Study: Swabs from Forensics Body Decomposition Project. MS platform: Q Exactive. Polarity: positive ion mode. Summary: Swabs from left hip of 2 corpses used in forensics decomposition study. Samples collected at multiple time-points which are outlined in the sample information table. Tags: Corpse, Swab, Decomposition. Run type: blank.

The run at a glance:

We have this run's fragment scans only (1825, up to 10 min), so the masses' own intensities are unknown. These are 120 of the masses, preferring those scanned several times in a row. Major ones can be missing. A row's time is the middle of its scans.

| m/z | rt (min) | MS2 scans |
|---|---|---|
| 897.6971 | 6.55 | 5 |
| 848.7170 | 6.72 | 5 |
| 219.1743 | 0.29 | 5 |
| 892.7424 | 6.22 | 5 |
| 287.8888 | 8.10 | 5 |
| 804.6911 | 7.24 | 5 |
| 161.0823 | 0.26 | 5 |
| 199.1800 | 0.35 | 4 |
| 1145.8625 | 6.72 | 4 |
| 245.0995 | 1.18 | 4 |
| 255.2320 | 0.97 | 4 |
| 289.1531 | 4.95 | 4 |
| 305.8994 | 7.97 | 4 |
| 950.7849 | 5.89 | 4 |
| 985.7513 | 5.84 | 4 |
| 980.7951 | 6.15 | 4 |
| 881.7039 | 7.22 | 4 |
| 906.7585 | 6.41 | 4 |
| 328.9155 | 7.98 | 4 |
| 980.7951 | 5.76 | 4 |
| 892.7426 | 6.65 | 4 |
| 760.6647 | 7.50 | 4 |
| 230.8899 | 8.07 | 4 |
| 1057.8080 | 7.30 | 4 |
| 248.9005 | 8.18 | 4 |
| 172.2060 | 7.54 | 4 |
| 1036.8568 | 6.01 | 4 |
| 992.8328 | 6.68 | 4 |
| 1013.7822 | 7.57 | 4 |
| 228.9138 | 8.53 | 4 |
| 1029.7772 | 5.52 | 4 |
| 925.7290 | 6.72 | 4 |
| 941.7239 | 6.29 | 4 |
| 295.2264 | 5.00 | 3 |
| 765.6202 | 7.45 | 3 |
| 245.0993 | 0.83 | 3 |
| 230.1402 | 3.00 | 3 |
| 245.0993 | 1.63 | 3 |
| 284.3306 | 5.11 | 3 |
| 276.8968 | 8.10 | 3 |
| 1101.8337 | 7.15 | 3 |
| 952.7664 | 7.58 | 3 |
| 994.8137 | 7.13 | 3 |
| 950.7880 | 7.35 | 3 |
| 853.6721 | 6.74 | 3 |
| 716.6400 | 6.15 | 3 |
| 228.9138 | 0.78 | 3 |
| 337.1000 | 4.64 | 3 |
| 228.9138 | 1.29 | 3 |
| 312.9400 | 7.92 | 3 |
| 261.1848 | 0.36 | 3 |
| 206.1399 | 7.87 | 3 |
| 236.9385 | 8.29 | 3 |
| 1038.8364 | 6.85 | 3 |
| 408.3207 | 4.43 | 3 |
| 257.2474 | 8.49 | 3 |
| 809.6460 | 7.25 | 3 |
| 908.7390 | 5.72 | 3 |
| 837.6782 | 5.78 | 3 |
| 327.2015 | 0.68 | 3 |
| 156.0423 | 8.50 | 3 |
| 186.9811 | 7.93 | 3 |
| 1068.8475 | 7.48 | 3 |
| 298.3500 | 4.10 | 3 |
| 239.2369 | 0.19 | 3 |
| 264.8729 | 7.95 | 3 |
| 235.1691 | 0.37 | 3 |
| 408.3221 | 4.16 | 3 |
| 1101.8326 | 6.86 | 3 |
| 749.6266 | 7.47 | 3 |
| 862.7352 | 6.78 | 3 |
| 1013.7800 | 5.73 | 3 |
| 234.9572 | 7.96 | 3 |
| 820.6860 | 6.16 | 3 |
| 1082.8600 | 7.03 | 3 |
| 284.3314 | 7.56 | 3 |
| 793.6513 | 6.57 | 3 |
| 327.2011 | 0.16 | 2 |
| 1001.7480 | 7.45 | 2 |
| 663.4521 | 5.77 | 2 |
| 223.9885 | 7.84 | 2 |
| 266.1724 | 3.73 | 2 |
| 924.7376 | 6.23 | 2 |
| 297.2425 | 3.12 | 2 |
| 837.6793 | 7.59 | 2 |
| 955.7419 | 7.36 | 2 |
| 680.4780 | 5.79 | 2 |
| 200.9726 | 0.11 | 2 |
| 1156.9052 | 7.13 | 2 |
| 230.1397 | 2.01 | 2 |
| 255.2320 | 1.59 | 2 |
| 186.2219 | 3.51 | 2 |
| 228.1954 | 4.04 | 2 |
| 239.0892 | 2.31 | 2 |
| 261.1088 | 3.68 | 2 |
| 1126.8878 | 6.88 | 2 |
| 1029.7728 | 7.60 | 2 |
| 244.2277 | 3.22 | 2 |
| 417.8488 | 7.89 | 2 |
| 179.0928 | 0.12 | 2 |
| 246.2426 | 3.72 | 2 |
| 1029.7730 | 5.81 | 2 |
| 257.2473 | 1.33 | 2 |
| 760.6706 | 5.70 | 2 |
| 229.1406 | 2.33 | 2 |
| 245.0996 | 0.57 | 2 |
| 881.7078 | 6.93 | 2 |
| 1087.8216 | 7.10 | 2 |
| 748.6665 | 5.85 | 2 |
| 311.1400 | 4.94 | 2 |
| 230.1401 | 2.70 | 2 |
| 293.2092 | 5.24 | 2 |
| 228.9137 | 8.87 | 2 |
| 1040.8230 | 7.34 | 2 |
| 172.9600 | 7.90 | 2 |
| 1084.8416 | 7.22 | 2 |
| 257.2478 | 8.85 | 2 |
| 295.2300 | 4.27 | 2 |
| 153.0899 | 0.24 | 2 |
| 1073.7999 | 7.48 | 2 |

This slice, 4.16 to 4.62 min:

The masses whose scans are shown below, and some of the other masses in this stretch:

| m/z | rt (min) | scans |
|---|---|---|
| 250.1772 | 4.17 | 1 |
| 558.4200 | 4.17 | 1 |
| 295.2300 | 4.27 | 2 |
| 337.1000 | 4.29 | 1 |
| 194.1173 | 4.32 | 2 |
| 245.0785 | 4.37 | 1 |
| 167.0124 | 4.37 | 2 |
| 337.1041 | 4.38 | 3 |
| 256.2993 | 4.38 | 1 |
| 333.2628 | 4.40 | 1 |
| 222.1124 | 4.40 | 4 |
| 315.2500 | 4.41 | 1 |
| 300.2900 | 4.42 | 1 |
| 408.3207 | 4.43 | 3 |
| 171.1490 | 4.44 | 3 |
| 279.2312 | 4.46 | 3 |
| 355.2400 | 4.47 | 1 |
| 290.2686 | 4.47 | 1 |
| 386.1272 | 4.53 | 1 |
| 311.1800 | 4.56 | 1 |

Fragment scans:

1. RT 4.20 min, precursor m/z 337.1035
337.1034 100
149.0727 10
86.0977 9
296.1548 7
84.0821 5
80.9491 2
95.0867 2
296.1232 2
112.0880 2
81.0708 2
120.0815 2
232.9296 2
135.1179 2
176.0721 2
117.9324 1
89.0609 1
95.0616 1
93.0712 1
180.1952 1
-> By mass alone: 135.1179 C10H15+, 120.0815 C8H10N+, 95.0867 C7H11+, 95.0616 C5H7N2+, 93.0712 C7H9+, 89.0609 C4H9O2+, 86.0977 C5H12N+, 84.0821 C5H10N+, 81.0708 C6H9+.

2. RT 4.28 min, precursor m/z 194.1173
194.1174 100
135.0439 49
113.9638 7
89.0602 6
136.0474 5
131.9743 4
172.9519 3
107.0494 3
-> The ion is C11H16NO2+.
Peak formulas, by exact mass:
  107.0494: C7H7O+ (C4H9NO lost)
  135.0439: C8H7O2+ (C3H9N lost)
  194.1174: C11H16NO2+ (precursor)

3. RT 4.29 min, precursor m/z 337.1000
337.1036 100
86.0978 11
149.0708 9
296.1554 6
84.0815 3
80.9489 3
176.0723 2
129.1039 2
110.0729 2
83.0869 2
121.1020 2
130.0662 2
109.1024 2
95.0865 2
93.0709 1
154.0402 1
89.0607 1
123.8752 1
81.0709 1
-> By mass alone: 130.0662 C9H8N+, 129.1039 C6H13N2O+, 121.1020 C9H13+, 109.1024 C8H13+, 95.0865 C7H11+, 93.0709 C7H9+, 89.0607 C4H9O2+, 86.0978 C5H12N+, 84.0815 C5H10N+, 83.0869 C6H11+, 81.0709 C6H9+.

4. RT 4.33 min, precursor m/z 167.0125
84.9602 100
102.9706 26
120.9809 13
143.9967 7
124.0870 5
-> Reads as inorganic or metal-containing ion.

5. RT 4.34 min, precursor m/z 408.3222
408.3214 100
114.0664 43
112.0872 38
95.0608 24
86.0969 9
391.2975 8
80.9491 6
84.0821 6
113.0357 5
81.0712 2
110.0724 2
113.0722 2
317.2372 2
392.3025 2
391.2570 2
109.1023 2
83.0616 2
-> Ion C23H42N3O3+, likely [M+H]+ of C23H41N3O3; structure open.
Peak formulas, by exact mass:
  81.0712: C6H9+
  83.0616: C4H7N2+
  84.0821: C5H10N+
  86.0969: C5H12N+
  95.0608: C5H7N2+
  109.1023: C8H13+
  110.0724: C5H8N3+
  112.0872: C5H10N3+
  113.0357: C4H5N2O2+
  113.0722: C5H9N2O+
  114.0664: C4H8N3O+
  391.2975: C23H39N2O3+ (NH3 lost)
  408.3214: C23H42N3O3+ (precursor)
Possible structures for C23H41N3O3 [M+H]+ (probability):
  CCCCCCCCCCCCCCCCC(=O)NC(Cc1ncc[nH]1)C(=O)O: 0.07
  2-(heptadecanoylamino)-3-(1H-imidazol-5-yl)propanoic acid, CCCCCCCCCCCCCCCCC(=O)NC(Cc1cnc[nH]1)C(=O)O (in silico): 0.03
  none of these: 0.90

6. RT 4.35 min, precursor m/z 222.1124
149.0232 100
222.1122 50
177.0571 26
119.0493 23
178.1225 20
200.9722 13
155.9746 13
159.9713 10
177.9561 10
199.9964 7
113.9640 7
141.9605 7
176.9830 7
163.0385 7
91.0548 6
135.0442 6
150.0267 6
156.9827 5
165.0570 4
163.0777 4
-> The ion is C12H16NO3+. A better scan would help confirm this.
Peak formulas, by exact mass:
  91.0548: C7H7+
  119.0493: C8H7O+
  135.0442: C8H7O2+ (C4H9NO lost)
  149.0232: C8H5O3+ (C4H11N lost)
  163.0385: C9H7O3+ (C3H9N lost)
  178.1225: C11H16NO+ (CO2 lost)
  222.1122: C12H16NO3+ (precursor)

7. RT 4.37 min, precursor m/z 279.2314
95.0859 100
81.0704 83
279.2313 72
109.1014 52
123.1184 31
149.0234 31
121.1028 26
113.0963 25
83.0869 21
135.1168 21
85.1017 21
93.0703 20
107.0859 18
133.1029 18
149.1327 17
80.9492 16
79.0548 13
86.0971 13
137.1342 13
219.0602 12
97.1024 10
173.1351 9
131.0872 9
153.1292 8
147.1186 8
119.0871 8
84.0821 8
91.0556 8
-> By mass alone: 149.1327 C11H17+, 137.1342 C10H17+, 123.1184 C9H15+, 119.0871 C9H11+, 109.1014 C8H13+, 107.0859 C8H11+, 97.1024 C7H13+, 95.0859 C7H11+, 93.0703 C7H9+, 91.0556 C7H7+, 86.0971 C5H12N+, 85.1017 C6H13+, 83.0869 C6H11+, 81.0704 C6H9+, 79.0548 C6H7+.

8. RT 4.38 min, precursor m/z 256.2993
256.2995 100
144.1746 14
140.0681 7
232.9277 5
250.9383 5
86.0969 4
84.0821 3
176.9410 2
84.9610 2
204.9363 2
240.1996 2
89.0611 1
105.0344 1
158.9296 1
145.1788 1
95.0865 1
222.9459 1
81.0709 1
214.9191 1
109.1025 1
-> The ion is C17H38N+. A better scan would help confirm this.

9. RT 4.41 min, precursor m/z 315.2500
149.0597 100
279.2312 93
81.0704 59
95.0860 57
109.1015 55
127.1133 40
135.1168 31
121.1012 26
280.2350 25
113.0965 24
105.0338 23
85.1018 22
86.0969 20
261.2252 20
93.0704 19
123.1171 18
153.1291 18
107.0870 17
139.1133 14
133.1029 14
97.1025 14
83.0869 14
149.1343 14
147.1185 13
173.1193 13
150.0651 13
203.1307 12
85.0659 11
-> Losses from the precursor: 2 H2O to 279.2312. By mass alone: 153.1291 C10H17O+, 139.1133 C9H15O+, 127.1133 C8H15O+, 109.1015 C8H13+, 107.0870 C8H11+, 97.1025 C7H13+, 95.0860 C7H11+, 93.0704 C7H9+, 86.0969 C5H12N+, 85.1018 C6H13+, 85.0659 C5H9O+, 83.0869 C6H11+, 81.0704 C6H9+.

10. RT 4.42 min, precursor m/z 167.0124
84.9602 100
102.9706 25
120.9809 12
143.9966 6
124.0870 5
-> Reads as inorganic or metal-containing ion.

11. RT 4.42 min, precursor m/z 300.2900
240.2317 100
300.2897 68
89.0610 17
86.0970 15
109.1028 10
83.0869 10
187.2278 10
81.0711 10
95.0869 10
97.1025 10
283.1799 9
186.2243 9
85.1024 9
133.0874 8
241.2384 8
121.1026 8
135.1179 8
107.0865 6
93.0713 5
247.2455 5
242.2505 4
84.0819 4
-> The ion is C18H38NO2+.
Peak formulas, by exact mass:
  81.0711: C6H9+
  83.0869: C6H11+
  84.0819: C5H10N+
  85.1024: C6H13+
  86.0970: C5H12N+
  93.0713: C7H9+
  95.0869: C7H11+
  97.1025: C7H13+
  107.0865: C8H11+
  109.1028: C8H13+
  121.1026: C9H13+
  135.1179: C10H15+
  240.2317: C15H30NO+ (C3H8O lost)
  242.2505: C15H32NO+ (C3H6O lost)
  300.2897: C18H38NO2+ (precursor)

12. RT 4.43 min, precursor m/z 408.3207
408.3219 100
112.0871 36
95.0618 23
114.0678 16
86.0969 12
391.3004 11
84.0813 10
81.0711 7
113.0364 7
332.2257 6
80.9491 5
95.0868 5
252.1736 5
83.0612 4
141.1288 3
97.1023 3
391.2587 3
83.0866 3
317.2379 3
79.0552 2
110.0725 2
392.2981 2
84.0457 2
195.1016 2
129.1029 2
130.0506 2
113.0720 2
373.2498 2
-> Ion C23H42N3O3+, likely [M+H]+ of C23H41N3O3; structure open.
Peak formulas, by exact mass:
  79.0552: C6H7+
  81.0711: C6H9+
  83.0612: C4H7N2+
  83.0866: C6H11+
  84.0457: C4H6NO+
  84.0813: C5H10N+
  86.0969: C5H12N+
  95.0618: C5H7N2+
  95.0868: C7H11+
  97.1023: C7H13+
  110.0725: C5H8N3+
  112.0871: C5H10N3+
  113.0720: C5H9N2O+
  129.1029: C6H13N2O+
  130.0506: C5H8NO3+
  141.1288: C9H17O+
  195.1016: C11H15O3+
  408.3219: C23H42N3O3+ (precursor)
Possible structures for C23H41N3O3 [M+H]+ (probability):
  CCCCCCCCCCCCCCCCC(=O)NC(Cc1ncc[nH]1)C(=O)O: 0.07
  2-(heptadecanoylamino)-3-(1H-imidazol-5-yl)propanoic acid, CCCCCCCCCCCCCCCCC(=O)NC(Cc1cnc[nH]1)C(=O)O (in silico): 0.03
  none of these: 0.90

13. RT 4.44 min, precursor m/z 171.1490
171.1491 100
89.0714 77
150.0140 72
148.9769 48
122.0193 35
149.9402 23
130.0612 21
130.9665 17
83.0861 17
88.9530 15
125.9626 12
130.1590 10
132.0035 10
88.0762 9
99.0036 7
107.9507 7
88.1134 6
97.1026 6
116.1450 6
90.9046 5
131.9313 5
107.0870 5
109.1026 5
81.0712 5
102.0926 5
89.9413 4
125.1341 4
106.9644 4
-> Ion formula probably C9H19N2O+. Another ion of the same compound would help confirm this. Much of the strong signal is not assigned to this ion.

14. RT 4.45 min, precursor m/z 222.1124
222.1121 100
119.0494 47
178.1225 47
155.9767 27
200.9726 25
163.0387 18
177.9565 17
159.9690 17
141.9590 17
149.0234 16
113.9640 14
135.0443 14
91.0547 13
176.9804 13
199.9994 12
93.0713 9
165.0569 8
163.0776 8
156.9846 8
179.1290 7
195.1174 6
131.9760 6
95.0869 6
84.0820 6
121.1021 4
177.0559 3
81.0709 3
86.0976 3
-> The ion is C12H16NO3+.

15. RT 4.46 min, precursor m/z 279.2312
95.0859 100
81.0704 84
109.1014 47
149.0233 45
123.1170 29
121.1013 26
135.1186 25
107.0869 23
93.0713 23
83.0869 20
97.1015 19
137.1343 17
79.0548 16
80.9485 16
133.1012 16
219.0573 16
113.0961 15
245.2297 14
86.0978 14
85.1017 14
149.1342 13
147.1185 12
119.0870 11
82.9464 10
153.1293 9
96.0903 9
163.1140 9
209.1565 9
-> By mass alone: 133.1012 C10H13+, 123.1170 C9H15+, 121.1013 C9H13+, 119.0870 C9H11+, 109.1014 C8H13+, 107.0869 C8H11+, 97.1015 C7H13+, 95.0859 C7H11+, 93.0713 C7H9+, 86.0978 C5H12N+, 85.1017 C6H13+, 83.0869 C6H11+, 81.0704 C6H9+, 79.0548 C6H7+.

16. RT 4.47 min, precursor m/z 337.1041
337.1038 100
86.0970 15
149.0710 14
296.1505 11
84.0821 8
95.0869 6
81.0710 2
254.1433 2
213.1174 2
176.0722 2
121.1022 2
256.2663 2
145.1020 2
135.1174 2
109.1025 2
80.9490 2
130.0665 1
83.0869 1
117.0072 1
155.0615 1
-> By mass alone: 145.1020 C11H13+, 135.1174 C10H15+, 130.0665 C9H8N+, 121.1022 C9H13+, 109.1025 C8H13+, 95.0869 C7H11+, 86.0970 C5H12N+, 84.0821 C5H10N+, 83.0869 C6H11+, 81.0710 C6H9+.

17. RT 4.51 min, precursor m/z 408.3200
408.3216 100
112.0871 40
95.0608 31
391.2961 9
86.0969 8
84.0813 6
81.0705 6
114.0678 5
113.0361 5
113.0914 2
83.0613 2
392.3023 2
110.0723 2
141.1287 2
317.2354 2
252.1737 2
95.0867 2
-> Ion C23H42N3O3+, likely [M+H]+ of C23H41N3O3; structure open.
Peak formulas, by exact mass:
  81.0705: C6H9+
  83.0613: C4H7N2+
  84.0813: C5H10N+
  86.0969: C5H12N+
  95.0608: C5H7N2+
  95.0867: C7H11+
  110.0723: C5H8N3+
  112.0871: C5H10N3+
  113.0361: C4H5N2O2+
  141.1287: C9H17O+
  391.2961: C23H39N2O3+ (NH3 lost)
  408.3216: C23H42N3O3+ (precursor)
Possible structures for C23H41N3O3 [M+H]+ (probability):
  CCCCCCCCCCCCCCCCC(=O)NC(Cc1ncc[nH]1)C(=O)O: 0.07
  2-(heptadecanoylamino)-3-(1H-imidazol-5-yl)propanoic acid, CCCCCCCCCCCCCCCCC(=O)NC(Cc1cnc[nH]1)C(=O)O (in silico): 0.03
  none of these: 0.90

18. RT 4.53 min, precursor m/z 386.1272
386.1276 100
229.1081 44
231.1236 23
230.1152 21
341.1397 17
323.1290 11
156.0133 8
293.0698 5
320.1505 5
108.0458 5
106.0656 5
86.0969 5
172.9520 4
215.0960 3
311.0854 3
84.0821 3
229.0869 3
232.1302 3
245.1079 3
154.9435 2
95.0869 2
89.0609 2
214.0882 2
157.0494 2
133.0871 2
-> Ion C18H20N5O3S+, likely [M+H]+ of C18H19N5O3S; structure open. Class: Benzene and substituted derivatives.
Peak formulas, by exact mass:
  84.0821: C5H10N+
  86.0969: C5H12N+
  95.0869: C7H11+
  106.0656: C7H8N+
  108.0458: C6H6NO+
  214.0882: C13H12NO2+
  215.0960: C8H15N4OS+
  229.0869: C14H13O3+
  229.1081: C12H13N4O+
  231.1236: C12H15N4O+
  311.0854: C17H15N2O2S+ (CH5N3O lost)
  320.1505: C18H18N5O+ (H2O2S lost)
  386.1276: C18H20N5O3S+ (precursor)
Possible structures for C18H19N5O3S [M+H]+ (probability):
  Nc1ccc(S(=O)(=O)Nc2nc3ccccc3nc2N2CCOCC2)cc1: 0.11
  none of these: 0.89

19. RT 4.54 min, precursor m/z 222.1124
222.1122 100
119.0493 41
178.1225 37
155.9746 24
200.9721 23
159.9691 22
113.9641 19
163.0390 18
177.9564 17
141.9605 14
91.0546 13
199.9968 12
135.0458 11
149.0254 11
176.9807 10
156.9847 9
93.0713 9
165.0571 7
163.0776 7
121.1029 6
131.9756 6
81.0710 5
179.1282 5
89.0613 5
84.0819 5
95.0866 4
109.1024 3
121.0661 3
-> The ion is C12H16NO3+.

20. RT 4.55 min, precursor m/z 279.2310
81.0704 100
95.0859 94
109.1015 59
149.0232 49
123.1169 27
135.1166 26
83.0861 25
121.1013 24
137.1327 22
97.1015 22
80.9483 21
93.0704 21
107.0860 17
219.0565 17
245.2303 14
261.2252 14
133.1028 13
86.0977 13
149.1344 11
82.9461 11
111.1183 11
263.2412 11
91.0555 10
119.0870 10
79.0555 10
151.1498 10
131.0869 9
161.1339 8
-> By mass alone: 137.1327 C10H17+, 123.1169 C9H15+, 121.1013 C9H13+, 111.1183 C8H15+, 109.1015 C8H13+, 107.0860 C8H11+, 97.1015 C7H13+, 95.0859 C7H11+, 93.0704 C7H9+, 91.0555 C7H7+, 86.0977 C5H12N+, 83.0861 C6H11+, 81.0704 C6H9+, 79.0555 C6H7+.

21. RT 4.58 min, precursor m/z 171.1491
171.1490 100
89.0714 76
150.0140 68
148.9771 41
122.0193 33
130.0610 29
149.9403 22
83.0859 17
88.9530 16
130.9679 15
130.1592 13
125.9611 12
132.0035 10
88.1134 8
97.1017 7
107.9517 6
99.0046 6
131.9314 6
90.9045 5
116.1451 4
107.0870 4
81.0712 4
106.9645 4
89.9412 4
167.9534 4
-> Ion formula probably C9H19N2O+. This spectrum alone may not be enough to confirm it. Much of the strong signal is not assigned to this ion.

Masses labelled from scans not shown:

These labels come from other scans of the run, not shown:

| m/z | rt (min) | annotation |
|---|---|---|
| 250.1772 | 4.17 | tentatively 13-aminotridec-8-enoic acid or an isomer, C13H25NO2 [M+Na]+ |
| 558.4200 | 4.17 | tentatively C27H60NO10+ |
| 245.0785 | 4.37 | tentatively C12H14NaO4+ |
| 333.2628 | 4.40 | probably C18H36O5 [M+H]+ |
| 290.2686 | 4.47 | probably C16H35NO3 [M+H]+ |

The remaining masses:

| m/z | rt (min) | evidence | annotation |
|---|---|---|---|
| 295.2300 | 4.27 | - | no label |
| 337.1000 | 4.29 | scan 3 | no label |
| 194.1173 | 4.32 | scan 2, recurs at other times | C11H16NO2+ (perhaps background, or a peak's tail) |
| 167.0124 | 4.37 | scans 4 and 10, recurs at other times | probably an inorganic or metal-containing ion (perhaps background, or a peak's tail) |
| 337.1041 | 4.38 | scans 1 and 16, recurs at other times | no label (perhaps background, or a peak's tail) |
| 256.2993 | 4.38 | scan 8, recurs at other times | probably C17H38N+ (perhaps background, or a peak's tail) |
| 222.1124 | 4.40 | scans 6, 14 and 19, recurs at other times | probably C12H16NO3+ (perhaps background, or a peak's tail) |
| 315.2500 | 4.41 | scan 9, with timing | probably [M+H-H2O]+ of the molecule that gives 333.2628 (C18H36O5) |
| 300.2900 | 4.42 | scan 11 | C18H38NO2+ |
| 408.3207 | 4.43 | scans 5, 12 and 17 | probably C23H41N3O3 [M+H]+ |
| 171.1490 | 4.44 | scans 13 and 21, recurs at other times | tentatively C9H19N2O+ (the spectrum may be mixed) (perhaps background, or a peak's tail) |
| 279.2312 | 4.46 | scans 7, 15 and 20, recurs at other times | no label (perhaps background, or a peak's tail) |
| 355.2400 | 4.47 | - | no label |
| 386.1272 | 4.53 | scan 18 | probably C18H19N5O3S [M+H]+ |
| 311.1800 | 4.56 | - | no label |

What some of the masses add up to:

- At 4.40 min, 2 masses probably come from one molecule, C18H36O5: 333.2628 [M+H]+ and 315.2500 [M+H-H2O]+.